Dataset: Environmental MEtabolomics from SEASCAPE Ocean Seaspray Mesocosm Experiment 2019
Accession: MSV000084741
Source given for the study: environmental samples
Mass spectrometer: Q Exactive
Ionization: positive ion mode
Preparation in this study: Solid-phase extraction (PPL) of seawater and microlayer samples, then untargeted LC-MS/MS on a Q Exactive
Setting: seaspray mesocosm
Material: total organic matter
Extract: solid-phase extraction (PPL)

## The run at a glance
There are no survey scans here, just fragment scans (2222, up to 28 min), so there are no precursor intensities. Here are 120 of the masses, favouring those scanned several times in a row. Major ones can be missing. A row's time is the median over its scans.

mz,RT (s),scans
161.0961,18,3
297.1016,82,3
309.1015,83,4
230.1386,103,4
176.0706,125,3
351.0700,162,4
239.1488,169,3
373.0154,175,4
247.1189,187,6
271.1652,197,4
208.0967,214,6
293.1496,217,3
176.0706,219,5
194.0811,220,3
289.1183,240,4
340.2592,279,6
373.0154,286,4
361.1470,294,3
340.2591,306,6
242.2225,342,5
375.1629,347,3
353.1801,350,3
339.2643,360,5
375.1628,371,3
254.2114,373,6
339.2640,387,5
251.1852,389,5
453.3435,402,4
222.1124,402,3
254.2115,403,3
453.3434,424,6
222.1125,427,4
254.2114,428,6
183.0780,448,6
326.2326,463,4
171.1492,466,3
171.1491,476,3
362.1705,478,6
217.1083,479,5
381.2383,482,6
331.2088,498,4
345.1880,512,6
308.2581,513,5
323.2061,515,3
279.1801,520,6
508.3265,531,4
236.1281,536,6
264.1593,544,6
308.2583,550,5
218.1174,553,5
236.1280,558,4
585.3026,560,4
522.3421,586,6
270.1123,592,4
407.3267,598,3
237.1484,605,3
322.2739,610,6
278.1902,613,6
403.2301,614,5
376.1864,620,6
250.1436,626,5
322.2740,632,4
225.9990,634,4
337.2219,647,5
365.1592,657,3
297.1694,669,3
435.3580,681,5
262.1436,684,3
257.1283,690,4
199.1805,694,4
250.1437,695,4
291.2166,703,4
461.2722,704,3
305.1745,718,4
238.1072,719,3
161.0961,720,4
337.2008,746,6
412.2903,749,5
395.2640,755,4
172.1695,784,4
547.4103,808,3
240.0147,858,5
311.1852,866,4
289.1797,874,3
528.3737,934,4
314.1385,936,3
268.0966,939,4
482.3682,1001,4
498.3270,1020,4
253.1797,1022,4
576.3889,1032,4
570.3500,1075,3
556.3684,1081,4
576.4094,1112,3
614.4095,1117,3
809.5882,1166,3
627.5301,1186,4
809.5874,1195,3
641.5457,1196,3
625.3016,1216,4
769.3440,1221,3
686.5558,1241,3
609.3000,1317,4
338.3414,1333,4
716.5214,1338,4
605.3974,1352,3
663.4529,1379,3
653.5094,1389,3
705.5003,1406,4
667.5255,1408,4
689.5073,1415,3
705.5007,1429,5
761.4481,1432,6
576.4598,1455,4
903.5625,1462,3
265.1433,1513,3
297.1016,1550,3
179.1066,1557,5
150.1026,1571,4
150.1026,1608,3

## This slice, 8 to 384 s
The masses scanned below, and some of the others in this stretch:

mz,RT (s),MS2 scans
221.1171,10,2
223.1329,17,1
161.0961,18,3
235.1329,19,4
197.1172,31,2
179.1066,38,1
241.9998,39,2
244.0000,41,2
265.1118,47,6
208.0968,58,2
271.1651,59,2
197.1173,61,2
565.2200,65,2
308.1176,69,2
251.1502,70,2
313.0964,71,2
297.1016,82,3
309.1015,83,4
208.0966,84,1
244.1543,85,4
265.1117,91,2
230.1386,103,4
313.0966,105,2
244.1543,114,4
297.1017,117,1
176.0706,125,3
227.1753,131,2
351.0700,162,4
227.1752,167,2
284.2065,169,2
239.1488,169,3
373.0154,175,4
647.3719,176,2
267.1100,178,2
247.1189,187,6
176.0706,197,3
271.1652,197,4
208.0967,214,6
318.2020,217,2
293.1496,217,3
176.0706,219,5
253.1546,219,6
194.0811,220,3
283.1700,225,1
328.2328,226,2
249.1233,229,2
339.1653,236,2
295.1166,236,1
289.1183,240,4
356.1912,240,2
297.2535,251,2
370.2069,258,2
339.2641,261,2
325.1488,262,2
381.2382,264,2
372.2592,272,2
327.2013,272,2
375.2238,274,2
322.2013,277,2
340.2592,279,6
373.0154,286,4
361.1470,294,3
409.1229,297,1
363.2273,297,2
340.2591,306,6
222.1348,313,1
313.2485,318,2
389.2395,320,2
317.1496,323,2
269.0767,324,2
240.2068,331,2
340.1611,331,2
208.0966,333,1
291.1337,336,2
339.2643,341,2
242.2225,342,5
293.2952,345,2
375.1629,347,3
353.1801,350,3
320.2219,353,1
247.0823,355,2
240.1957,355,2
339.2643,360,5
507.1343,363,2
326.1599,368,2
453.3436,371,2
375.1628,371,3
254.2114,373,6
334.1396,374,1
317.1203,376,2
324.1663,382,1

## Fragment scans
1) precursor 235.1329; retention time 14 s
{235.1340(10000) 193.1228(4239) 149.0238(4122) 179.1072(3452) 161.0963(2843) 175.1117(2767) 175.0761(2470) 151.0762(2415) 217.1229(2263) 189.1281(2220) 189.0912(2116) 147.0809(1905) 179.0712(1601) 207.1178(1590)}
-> Composition C14H19O3+; not identified further. Confidence 1.00.
Peak assignments: 147.0809 C10H11O+ (C4H8O2 lost); 149.0238 C8H5O3+ (C6H14 lost); 151.0762 C9H11O2+ (C5H8O lost); 161.0963 C11H13O+ (C3H6O2 lost); 175.0761 C11H11O2+ (C3H8O lost); 175.1117 C12H15O+ (C2H4O2 lost); 179.1072 C11H15O2+ (C3H4O lost); 189.0912 C12H13O2+ (C2H6O lost); 189.1281 C13H17O+ (CH2O2 lost); 193.1228 C12H17O2+ (C2H2O lost); 217.1229 C14H17O2+ (H2O lost); 235.1340 C14H19O3+ (precursor)

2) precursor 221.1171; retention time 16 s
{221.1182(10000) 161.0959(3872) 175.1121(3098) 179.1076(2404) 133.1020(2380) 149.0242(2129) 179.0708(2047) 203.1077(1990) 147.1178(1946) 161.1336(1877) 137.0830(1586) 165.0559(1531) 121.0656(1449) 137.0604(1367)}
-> Composition C13H17O3+; not identified further. Confidence 1.00.
Peak assignments: 121.0656 C8H9O+ (C5H8O2 lost); 133.1020 C10H13+ (C3H4O3 lost); 137.0604 C8H9O2+ (C5H8O lost); 149.0242 C8H5O3+ (C5H12 lost); 161.0959 C11H13O+ (C2H4O2 lost); 175.1121 C12H15O+ (CH2O2 lost); 179.0708 C10H11O3+ (C3H6 lost); 221.1182 C13H17O3+ (precursor)

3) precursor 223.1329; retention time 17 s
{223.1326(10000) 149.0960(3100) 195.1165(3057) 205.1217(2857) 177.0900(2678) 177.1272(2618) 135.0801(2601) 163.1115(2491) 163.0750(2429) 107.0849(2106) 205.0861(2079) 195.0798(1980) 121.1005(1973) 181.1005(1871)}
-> Composition C13H19O3+; not identified further. Confidence 0.99.
Ranked candidates for C13H18O3 [M+H]+: CCOC(=O)C1C(=O)C=C2CC(C)(C)CC21: 0.14; other: 0.86
Peak assignments: 107.0849 C8H11+ (C5H8O3 lost); 121.1005 C9H13+ (C4H6O3 lost); 135.0801 C9H11O+ (C4H8O2 lost); 149.0960 C10H13O+ (C3H6O2 lost); 163.0750 C10H11O2+ (C3H8O lost); 163.1115 C11H15O+ (C2H4O2 lost); 177.0900 C11H13O2+ (C2H6O lost); 177.1272 C12H17O+ (CH2O2 lost); 205.1217 C13H17O2+ (H2O lost); 223.1326 C13H19O3+ (precursor)

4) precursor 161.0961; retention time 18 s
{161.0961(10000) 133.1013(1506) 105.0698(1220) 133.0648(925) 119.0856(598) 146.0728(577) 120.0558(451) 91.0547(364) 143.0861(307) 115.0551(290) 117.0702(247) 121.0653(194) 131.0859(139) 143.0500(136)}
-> Composition C11H13O+; not identified further. Confidence 1.00.
Peak assignments: 91.0547 C7H7+ (C4H6O lost); 105.0698 C8H9+ (C3H4O lost); 115.0551 C9H7+ (C2H6O lost); 117.0702 C9H9+ (C2H4O lost); 119.0856 C9H11+ (C2H2O lost); 121.0653 C8H9O+ (C3H4 lost); 131.0859 C10H11+ (CH2O lost); 133.0648 C9H9O+ (C2H4 lost); 133.1013 C10H13+ (CO lost); 143.0861 C11H11+ (H2O lost); 146.0728 C10H10O+•; 161.0961 C11H13O+ (precursor)

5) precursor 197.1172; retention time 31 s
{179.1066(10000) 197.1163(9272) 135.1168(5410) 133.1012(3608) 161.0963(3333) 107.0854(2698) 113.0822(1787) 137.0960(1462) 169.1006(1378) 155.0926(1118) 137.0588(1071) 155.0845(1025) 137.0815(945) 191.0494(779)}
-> C11H16O3, [M+H]+: Loliolide or an isomer (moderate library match). C1(C)(C)CC(O)CC2(C)OC(=O)C=C12. Class: Organoheterocyclic compounds > Benzofurans.
Peak assignments: 107.0854 C8H11+ (C3H6O3 lost); 133.1012 C10H13+ (CH2O2 + H2O lost); 135.1168 C10H15+ (CH2O3 lost); 137.0588 C8H9O2+ (C3H8O lost); 137.0960 C9H13O+ (C2H4O2 lost); 161.0963 C11H13O+ (2 H2O lost); 179.1066 C11H15O2+ (H2O lost); 197.1163 C11H17O3+ (precursor)

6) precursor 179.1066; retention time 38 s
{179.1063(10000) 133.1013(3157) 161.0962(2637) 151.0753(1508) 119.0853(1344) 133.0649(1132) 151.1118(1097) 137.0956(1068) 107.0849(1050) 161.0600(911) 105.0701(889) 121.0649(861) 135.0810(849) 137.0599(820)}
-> Composition C11H15O2+; not identified further. Confidence 1.00.
Peak assignments: 105.0701 C8H9+ (C3H6O2 lost); 107.0849 C8H11+ (C3H4O2 lost); 119.0853 C9H11+ (C2H4O2 lost); 121.0649 C8H9O+ (C3H6O lost); 133.0649 C9H9O+ (C2H6O lost); 133.1013 C10H13+ (CH2O2 lost); 135.0810 C9H11O+ (C2H4O lost); 137.0599 C8H9O2+ (C3H6 lost); 137.0956 C9H13O+ (C2H2O lost); 151.0753 C9H11O2+ (C2H4 lost); 151.1118 C10H15O+ (CO lost); 161.0962 C11H13O+ (H2O lost); 179.1063 C11H15O2+ (precursor)

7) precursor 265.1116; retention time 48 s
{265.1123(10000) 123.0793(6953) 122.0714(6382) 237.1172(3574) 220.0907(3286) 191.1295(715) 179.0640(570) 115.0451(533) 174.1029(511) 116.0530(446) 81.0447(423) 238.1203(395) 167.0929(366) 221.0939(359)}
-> Composition C12H17N4OS+; not identified further. Confidence 0.93.
Peak assignments: 81.0447 C4H5N2+ (C8H12N2OS lost); 116.0530 C5H10NS+ (C7H7N3O lost); 122.0714 C6H8N3+ (C6H9NOS lost); 123.0793 C6H9N3+•; 167.0929 C7H11N4O+ (C5H6S lost); 174.1029 C10H12N3+ (C2H5NOS lost); 179.0640 C9H11N2S+ (C3H6N2O lost); 191.1295 C10H15N4+ (C2H2OS lost); 220.0907 C11H14N3S+ (CH3NO lost); 237.1172 C11H17N4S+ (CO lost); 265.1123 C12H17N4OS+ (precursor)

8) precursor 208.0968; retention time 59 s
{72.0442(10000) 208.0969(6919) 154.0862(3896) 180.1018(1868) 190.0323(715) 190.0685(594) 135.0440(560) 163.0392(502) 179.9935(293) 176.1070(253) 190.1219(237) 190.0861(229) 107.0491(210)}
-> Composition C11H14NO3+; not identified further. Confidence 1.00.
Peak assignments: 72.0442 C3H6NO+ (C8H8O2 lost); 135.0440 C8H7O2+ (C3H7NO lost); 154.0862 C8H12NO2+ (C3H2O lost); 163.0392 C9H7O3+ (C2H7N lost); 180.1018 C10H14NO2+ (CO lost); 208.0969 C11H14NO3+ (precursor)

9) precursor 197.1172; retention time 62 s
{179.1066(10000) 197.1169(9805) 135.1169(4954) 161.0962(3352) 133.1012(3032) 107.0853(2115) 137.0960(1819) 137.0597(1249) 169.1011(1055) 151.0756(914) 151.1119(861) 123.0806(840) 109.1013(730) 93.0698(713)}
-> Putatively Loliolide (C11H16O3, [M+H]+): CC1(C)CC(O)CC2(C)OC(=O)C=C12.
Peak assignments: 93.0698 C7H9+ (C4H8O3 lost); 107.0853 C8H11+ (C3H6O3 lost); 109.1013 C8H13+ (C3H4O3 lost); 123.0806 C8H11O+ (C3H6O2 lost); 133.1012 C10H13+ (CH2O2 + H2O lost); 135.1169 C10H15+ (CH2O3 lost); 137.0597 C8H9O2+ (C3H8O lost); 137.0960 C9H13O+ (C2H4O2 lost); 151.0756 C9H11O2+ (C2H6O lost); 151.1119 C10H15O+ (CH2O2 lost); 161.0962 C11H13O+ (2 H2O lost); 179.1066 C11H15O2+ (H2O lost); 197.1169 C11H17O3+ (precursor)

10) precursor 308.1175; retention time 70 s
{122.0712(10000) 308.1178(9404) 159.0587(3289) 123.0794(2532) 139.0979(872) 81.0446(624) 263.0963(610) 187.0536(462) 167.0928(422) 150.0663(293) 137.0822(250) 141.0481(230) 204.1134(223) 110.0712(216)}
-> Composition C13H18N5O2S+; not identified further. Confidence 0.91.
Peak assignments: 81.0446 C4H5N2+; 122.0712 C6H8N3+ (C7H10N2O2S lost); 139.0979 C6H11N4+ (C7H7NO2S lost); 159.0587 C6H11N2OS+ (C7H7N3O lost); 167.0928 C7H11N4O+ (C6H7NOS lost); 187.0536 C7H11N2O2S+ (C6H7N3 lost); 263.0963 C12H15N4OS+ (CH3NO lost); 308.1178 C13H18N5O2S+ (precursor)

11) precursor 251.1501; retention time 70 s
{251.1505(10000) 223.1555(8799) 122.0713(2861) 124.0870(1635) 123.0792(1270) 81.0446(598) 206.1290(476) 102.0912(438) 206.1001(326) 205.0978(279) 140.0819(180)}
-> Likely formula C12H18N4O2 ([M+H]+, ion C12H19N4O2+). Confidence 0.78. Class: Diazines.
Ranked candidates for C12H18N4O2 [M+H]+: CC(=CCCO)N(C=O)Cc1cnc(C)nc1N: 0.30; CCC(=O)C(C)N(C=O)Cc1cnc(C)nc1N (in silico): 0.06; other: 0.64
Peak assignments: 81.0446 C4H5N2+ (C8H14N2O2 lost); 102.0912 C5H12NO+ (C7H7N3O lost); 122.0713 C6H8N3+ (C6H11NO2 lost); 123.0792 C6H9N3+•; 124.0870 C6H10N3+ (C6H9NO2 lost); 206.1290 C11H16N3O+ (CH3NO lost); 223.1555 C11H19N4O+ (CO lost); 251.1505 C12H19N4O2+ (precursor)

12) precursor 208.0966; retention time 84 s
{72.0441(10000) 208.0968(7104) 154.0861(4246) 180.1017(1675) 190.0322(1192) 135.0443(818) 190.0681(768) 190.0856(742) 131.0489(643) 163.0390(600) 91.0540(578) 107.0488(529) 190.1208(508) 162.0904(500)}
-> Composition C11H14NO3+; not identified further. Confidence 1.00.
Peak assignments: 72.0441 C3H6NO+ (C8H8O2 lost); 91.0540 C7H7+ (C4H7NO3 lost); 107.0488 C7H7O+ (C4H7NO2 lost); 131.0489 C9H7O+ (C2H7NO2 lost); 135.0443 C8H7O2+ (C3H7NO lost); 154.0861 C8H12NO2+ (C3H2O lost); 162.0904 C10H12NO+ (CH2O2 lost); 163.0390 C9H7O3+ (C2H7N lost); 180.1017 C10H14NO2+ (CO lost); 190.0856 C11H12NO2+ (H2O lost); 208.0968 C11H14NO3+ (precursor)

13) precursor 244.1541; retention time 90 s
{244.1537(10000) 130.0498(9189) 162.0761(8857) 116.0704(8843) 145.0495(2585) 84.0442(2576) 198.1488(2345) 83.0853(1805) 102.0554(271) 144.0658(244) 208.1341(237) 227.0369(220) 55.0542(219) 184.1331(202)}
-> Composition C12H22NO4+; not identified further. Confidence 1.00. Class: Carboxylic acids and derivatives.
Peak assignments: 83.0853 C6H11+ (C6H11NO4 lost); 84.0442 C4H6NO+ (C8H16O3 lost); 116.0704 C5H10NO2+ (C7H12O2 lost); 130.0498 C5H8NO3+ (C7H14O lost); 145.0495 C6H9O4+ (C6H13N lost); 162.0761 C6H12NO4+ (C6H10 lost); 198.1488 C11H20NO2+ (CH2O2 lost); 244.1537 C12H22NO4+ (precursor)

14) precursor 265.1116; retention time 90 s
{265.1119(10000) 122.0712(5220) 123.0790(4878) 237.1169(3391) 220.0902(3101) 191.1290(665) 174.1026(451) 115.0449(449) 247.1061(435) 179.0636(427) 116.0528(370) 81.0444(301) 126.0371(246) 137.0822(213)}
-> Composition C12H17N4OS+; not identified further. Confidence 0.93.
Peak assignments: 81.0444 C4H5N2+ (C8H12N2OS lost); 116.0528 C5H10NS+ (C7H7N3O lost); 122.0712 C6H8N3+ (C6H9NOS lost); 123.0790 C6H9N3+•; 126.0371 C6H8NS+ (C6H9N3O lost); 137.0822 C6H9N4+ (C6H8OS lost); 174.1026 C10H12N3+ (C2H5NOS lost); 179.0636 C9H11N2S+ (C3H6N2O lost); 191.1290 C10H15N4+ (C2H2OS lost); 220.0902 C11H14N3S+ (CH3NO lost); 237.1169 C11H17N4S+ (CO lost); 265.1119 C12H17N4OS+ (precursor)

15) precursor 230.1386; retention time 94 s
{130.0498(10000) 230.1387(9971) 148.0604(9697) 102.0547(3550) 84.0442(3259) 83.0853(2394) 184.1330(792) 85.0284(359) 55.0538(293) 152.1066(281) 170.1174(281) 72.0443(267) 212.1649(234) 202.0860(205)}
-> Level 2: C11H19NO4 | [M+H]+ | O=C(O)CCC(NC1CCCCC1)C(=O)O.
Peak assignments: 55.0538 C4H7+ (C7H13NO4 lost); 83.0853 C6H11+ (C5H9NO4 lost); 84.0442 C4H6NO+ (C7H14O3 lost); 102.0547 C4H8NO2+ (C7H12O2 lost); 130.0498 C5H8NO3+ (C6H12O lost); 148.0604 C5H10NO4+ (C6H10 lost); 184.1330 C10H18NO2+ (CH2O2 lost); 230.1387 C11H20NO4+ (precursor)

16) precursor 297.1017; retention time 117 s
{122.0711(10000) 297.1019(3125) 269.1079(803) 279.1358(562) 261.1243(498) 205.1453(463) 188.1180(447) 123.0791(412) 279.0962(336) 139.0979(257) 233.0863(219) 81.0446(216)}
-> Composition C12H17N4O3S+; not identified further. Confidence 0.98. Class: Diazines.
Peak assignments: 122.0711 C6H8N3+ (C6H9NO3S lost); 188.1180 C11H14N3+ (CH3NO3S lost); 205.1453 C11H17N4+ (CO3S lost); 297.1019 C12H17N4O3S+ (precursor)

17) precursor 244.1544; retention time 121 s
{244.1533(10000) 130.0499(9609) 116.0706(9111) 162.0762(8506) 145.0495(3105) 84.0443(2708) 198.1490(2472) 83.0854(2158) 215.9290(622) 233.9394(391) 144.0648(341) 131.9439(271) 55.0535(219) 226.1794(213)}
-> Composition C12H22NO4+; not identified further. Confidence 1.00. Class: Carboxylic acids and derivatives.
Peak assignments: 83.0854 C6H11+ (C6H11NO4 lost); 84.0443 C4H6NO+ (C8H16O3 lost); 116.0706 C5H10NO2+ (C7H12O2 lost); 130.0499 C5H8NO3+ (C7H14O lost); 145.0495 C6H9O4+ (C6H13N lost); 162.0762 C6H12NO4+ (C6H10 lost); 198.1490 C11H20NO2+ (CH2O2 lost); 244.1533 C12H22NO4+ (precursor)

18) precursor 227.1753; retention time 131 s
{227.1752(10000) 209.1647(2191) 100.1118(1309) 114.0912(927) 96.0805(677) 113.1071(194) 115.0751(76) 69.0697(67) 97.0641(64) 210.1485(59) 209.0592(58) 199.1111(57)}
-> Composition C12H23N2O2+; not identified further. Confidence 0.99.
Peak assignments: 96.0805 C6H10N+ (C6H13NO2 lost); 100.1118 C6H14N+ (C6H9NO2 lost); 113.1071 C6H13N2+ (C6H10O2 lost); 114.0912 C6H12NO+ (C6H11NO lost); 209.1647 C12H21N2O+ (H2O lost); 227.1752 C12H23N2O2+ (precursor)

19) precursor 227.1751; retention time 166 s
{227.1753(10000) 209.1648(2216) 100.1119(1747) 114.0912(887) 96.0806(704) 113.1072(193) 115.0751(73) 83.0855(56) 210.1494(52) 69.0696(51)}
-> Composition C12H23N2O2+; not identified further. Confidence 0.99.
Peak assignments: 96.0806 C6H10N+ (C6H13NO2 lost); 100.1119 C6H14N+ (C6H9NO2 lost); 113.1072 C6H13N2+ (C6H10O2 lost); 114.0912 C6H12NO+ (C6H11NO lost); 209.1648 C12H21N2O+ (H2O lost); 227.1753 C12H23N2O2+ (precursor)

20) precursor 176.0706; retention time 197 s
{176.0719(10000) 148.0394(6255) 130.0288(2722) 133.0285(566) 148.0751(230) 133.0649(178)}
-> Composition C10H10NO2+; not identified further. Confidence 1.00.
Peak assignments: 133.0285 C8H5O2+ (C2H5N lost); 148.0394 C8H6NO2+ (C2H4 lost); 176.0719 C10H10NO2+ (precursor)

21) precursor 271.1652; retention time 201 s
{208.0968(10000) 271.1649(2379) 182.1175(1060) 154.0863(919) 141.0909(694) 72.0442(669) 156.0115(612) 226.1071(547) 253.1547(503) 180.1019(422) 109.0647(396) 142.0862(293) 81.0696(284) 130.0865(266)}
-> Likely formula C13H22N2O4 ([M+H]+, ion C13H23N2O4+). Confidence 0.73.
Peak assignments: 72.0442 C3H6NO+ (C10H17NO3 lost); 141.0909 C8H13O2+ (C5H10N2O2 lost); 154.0863 C8H12NO2+ (C5H11NO2 lost); 180.1019 C10H14NO2+ (C3H9NO2 lost); 182.1175 C10H16NO2+ (C3H7NO2 lost); 208.0968 C11H14NO3+; 226.1071 C11H16NO4+ (C2H7N lost); 253.1547 C13H21N2O3+ (H2O lost); 271.1649 C13H23N2O4+ (precursor)

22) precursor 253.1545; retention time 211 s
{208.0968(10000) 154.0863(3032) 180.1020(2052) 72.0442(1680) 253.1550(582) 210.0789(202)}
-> Likely formula C13H20N2O3 ([M+H]+, ion C13H21N2O3+). Confidence 0.76.
Ranked candidates for C13H20N2O3 [M+H]+: COc1ccc(OC(=O)N(C)C)c(CN(C)C)c1: 0.06; COc1ccc(CN(C)C)c(OC(=O)N(C)C)c1: 0.04; other: 0.90
Peak assignments: 72.0442 C3H6NO+ (C10H15NO2 lost); 154.0863 C8H12NO2+ (C5H9NO lost); 180.1020 C10H14NO2+ (C3H7NO lost); 208.0968 C11H14NO3+ (C2H7N lost); 253.1550 C13H21N2O3+ (precursor)

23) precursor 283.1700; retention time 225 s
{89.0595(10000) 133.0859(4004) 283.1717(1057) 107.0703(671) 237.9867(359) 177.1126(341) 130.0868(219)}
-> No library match. No formula scored well. By mass alone: 133.0859 C6H13O3+, 107.0703 C4H11O3+, 89.0595 C4H9O2+.

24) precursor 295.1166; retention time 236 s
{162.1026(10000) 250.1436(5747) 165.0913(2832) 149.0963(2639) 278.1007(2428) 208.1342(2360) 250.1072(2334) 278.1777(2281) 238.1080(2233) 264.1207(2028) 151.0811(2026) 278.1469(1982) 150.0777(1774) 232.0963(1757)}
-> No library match. No formula scored well. By mass alone: 165.0913 C10H13O2+, 162.1026 C9H12N3+, 150.0777 C6H8N5+, 149.0963 C10H13O+.

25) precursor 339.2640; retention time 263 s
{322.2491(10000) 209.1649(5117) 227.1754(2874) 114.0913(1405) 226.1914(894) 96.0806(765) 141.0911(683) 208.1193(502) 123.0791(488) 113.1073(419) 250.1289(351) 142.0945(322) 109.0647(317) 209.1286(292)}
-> Composition C19H35N2O3+; not identified further. This scan alone may not settle the call. Some main peaks are unassigned, so the spectrum may be mixed.

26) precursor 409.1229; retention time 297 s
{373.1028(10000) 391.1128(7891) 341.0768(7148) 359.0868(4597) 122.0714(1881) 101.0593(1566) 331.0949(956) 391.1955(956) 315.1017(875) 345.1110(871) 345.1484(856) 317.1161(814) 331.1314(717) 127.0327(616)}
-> Likely arteflene, CC1C(=O)CC2CC1OOC2(C)C=Cc1ccc(C(F)(F)F)cc1C(F)(F)F (C19H18F6O3, [M+H]+). Confidence 0.83.
Ranked candidates for C19H18F6O3 [M+H]+: arteflene, CC1C(=O)CC2CC1OOC2(C)C=Cc1ccc(C(F)(F)F)cc1C(F)(F)F: 0.83; other: 0.17
Peak assignments: 101.0593 C5H9O2+; 315.1017 C13H16F5O3+ (C6H3F lost); 331.0949 C16H15F4O3+ (C3H4F2 lost); 331.1314 C17H19F4O2+ (C2F2O lost); 341.0768 C18H11F6+; 345.1110 C17H17F4O3+ (C2H2F2 lost); 359.0868 C18H13F6O+; 373.1028 C19H15F6O+ (2 H2O lost); 391.1128 C19H17F6O2+ (H2O lost)

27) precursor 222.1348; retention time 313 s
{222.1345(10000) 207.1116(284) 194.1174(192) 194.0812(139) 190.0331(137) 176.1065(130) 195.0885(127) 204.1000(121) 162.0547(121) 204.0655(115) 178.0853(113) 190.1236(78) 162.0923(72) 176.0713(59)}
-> Tentative composition C10H16N5O+. This scan alone may not settle the call.

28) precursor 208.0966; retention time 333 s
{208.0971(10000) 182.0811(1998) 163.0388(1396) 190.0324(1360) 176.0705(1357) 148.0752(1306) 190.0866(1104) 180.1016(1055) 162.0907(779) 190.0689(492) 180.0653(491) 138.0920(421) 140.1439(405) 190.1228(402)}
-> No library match. No formula scored well. Mass differences fit H2O to 190.0866, CH4O to 176.0705, C2H7N to 163.0388, C2H4O2 to 148.0752. By mass alone: 148.0752 C9H10NO+.

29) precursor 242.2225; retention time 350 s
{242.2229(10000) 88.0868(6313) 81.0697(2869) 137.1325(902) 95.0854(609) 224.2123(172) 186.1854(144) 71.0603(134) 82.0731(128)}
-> Tentative composition C13H28N3O+. Confidence 0.78.
Peak assignments: 81.0697 C6H9+ (C7H19N3O lost); 88.0868 C3H10N3+ (C10H18O lost); 95.0854 C7H11+ (C6H17N3O lost); 137.1325 C10H17+ (C3H11N3O lost); 242.2229 C13H28N3O+ (precursor)

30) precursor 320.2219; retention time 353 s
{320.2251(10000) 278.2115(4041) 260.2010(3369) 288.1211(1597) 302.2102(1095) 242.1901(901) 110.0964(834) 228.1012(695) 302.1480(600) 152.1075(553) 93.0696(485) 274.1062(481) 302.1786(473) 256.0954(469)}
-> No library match. No formula scored well. Mass differences fit H2O to 302.2102, C2H2O to 278.2115, C2H4O2 to 260.2010. By mass alone: 110.0964 C7H12N+, 93.0696 C7H9+.

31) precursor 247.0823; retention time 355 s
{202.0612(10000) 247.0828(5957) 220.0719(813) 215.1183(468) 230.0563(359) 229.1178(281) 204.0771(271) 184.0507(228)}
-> Likely formula C11H10N4O3 ([M+H]+, ion C11H11N4O3+). Confidence 0.88.
Peak assignments: 202.0612 C10H8N3O2+ (CH3NO lost); 220.0719 C10H10N3O3+ (HCN lost); 247.0828 C11H11N4O3+ (precursor)

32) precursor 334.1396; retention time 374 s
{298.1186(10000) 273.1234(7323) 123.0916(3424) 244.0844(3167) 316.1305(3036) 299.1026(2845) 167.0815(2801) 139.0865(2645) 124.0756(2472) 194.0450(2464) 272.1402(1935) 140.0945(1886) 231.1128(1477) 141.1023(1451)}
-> Tentative composition C16H20N3O5+. Confidence 0.77.
Peak assignments: 123.0916 C7H11N2+; 124.0756 C7H10NO+; 139.0865 C7H11N2O+ (C9H9NO4 lost); 141.1023 C7H13N2O+ (C9H7NO4 lost); 167.0815 C8H11N2O2+ (C8H9NO3 lost); 194.0450 C9H8NO4+ (C7H12N2O lost); 231.1128 C13H15N2O2+ (C3H5NO3 lost); 244.0844 C13H12N2O3+•; 273.1234 C15H17N2O3+ (CH3NO2 lost); 298.1186 C16H16N3O3+ (2 H2O lost); 299.1026 C16H15N2O4+ (H2O + NH3 lost)

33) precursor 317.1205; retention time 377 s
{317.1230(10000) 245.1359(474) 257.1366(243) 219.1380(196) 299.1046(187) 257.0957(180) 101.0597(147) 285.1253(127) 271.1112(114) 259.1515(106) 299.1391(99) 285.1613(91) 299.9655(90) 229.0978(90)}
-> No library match. No formula scored well. By mass alone: 101.0597 C5H9O2+.

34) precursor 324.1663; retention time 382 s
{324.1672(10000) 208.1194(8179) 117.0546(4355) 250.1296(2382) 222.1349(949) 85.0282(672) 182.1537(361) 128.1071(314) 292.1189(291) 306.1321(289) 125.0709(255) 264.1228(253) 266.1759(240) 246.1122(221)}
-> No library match. No formula scored well. By mass alone: 117.0546 C5H9O3+, 85.0282 C4H5O2+.

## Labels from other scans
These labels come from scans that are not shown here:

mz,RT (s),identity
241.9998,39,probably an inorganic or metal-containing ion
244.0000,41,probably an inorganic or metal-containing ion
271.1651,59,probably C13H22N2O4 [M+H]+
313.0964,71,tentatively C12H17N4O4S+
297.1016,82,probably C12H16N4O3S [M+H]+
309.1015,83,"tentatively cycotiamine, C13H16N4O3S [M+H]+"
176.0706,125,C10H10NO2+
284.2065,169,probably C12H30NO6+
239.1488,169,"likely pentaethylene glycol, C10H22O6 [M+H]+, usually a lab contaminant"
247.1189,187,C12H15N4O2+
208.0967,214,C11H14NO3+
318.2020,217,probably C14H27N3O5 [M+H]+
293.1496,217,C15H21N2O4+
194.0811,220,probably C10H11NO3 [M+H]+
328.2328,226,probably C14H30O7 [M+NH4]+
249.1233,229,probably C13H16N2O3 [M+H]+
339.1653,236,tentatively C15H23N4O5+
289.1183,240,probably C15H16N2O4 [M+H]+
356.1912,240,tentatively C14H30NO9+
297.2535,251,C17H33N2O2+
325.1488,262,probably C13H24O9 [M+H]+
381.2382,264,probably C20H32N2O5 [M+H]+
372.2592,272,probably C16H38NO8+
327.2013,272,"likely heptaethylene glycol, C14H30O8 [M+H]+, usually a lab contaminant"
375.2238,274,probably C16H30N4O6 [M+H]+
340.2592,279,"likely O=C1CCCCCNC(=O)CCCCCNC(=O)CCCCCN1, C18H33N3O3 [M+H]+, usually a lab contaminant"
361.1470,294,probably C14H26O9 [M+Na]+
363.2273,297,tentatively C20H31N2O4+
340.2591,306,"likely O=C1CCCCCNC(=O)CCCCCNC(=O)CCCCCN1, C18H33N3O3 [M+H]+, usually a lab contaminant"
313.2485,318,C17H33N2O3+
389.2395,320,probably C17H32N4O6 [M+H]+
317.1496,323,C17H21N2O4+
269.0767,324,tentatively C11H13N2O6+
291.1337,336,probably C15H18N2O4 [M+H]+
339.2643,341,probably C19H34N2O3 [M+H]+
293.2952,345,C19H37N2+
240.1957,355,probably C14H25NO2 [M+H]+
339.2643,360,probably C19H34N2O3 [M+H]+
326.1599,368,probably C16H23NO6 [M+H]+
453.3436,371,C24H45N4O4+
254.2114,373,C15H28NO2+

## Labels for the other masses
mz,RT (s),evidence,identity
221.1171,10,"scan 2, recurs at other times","C13H17O3+ (perhaps background, or a peak's tail)"
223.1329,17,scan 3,C13H19O3+
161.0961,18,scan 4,C11H13O+
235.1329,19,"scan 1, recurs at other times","C14H19O3+ (perhaps background, or a peak's tail)"
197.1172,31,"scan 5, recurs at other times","tentatively Loliolide or an isomer, C11H16O3 [M+H]+ (perhaps background, or a peak's tail)"
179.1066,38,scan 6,C11H15O2+
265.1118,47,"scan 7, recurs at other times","C12H17N4OS+ (perhaps background, or a peak's tail)"
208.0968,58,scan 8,C11H14NO3+
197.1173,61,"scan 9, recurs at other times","putatively Loliolide, C11H16O3 [M+H]+ (perhaps background, or a peak's tail)"
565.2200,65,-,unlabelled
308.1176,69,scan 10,C13H18N5O2S+
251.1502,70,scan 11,probably C12H18N4O2 [M+H]+
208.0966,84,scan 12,C11H14NO3+
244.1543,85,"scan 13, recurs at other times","C12H22NO4+ (perhaps background, or a peak's tail)"
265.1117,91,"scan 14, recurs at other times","C12H17N4OS+ (perhaps background, or a peak's tail)"
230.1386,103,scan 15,"putatively O=C(O)CCC(NC1CCCCC1)C(=O)O, C11H19NO4 [M+H]+"
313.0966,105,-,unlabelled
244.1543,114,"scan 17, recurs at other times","C12H22NO4+ (perhaps background, or a peak's tail)"
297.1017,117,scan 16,C12H17N4O3S+
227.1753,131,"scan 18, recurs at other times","C12H23N2O2+ (perhaps background, or a peak's tail)"
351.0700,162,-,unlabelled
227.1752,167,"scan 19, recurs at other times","C12H23N2O2+ (perhaps background, or a peak's tail)"
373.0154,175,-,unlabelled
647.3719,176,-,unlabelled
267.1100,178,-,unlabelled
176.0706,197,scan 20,C10H10NO2+
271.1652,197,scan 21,probably C13H22N2O4 [M+H]+
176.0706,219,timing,probably [M+H-H2O]+ of the molecule that gives 194.0811 (C10H11NO3)
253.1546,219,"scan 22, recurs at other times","probably C13H20N2O3 [M+H]+ (perhaps background, or a peak's tail)"
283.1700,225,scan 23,unlabelled
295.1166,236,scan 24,unlabelled
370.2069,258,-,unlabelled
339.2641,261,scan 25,probably C19H35N2O3+ (the spectrum may be mixed)
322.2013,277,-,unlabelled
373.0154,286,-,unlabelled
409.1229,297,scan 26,"likely arteflene, C19H18F6O3 [M+H]+"
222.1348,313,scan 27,tentatively C10H16N5O+
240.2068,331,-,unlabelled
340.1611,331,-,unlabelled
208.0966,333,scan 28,unlabelled
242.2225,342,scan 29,tentatively C13H28N3O+
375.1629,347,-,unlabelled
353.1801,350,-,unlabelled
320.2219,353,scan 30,unlabelled
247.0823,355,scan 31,probably C11H10N4O3 [M+H]+
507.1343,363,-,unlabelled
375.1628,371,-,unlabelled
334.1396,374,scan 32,tentatively C16H20N3O5+
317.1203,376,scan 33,unlabelled
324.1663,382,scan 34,unlabelled

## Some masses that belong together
- At 220 s, 2 masses probably come from one molecule, C10H11NO3: 194.0811 [M+H]+ and 176.0706 [M+H-H2O]+.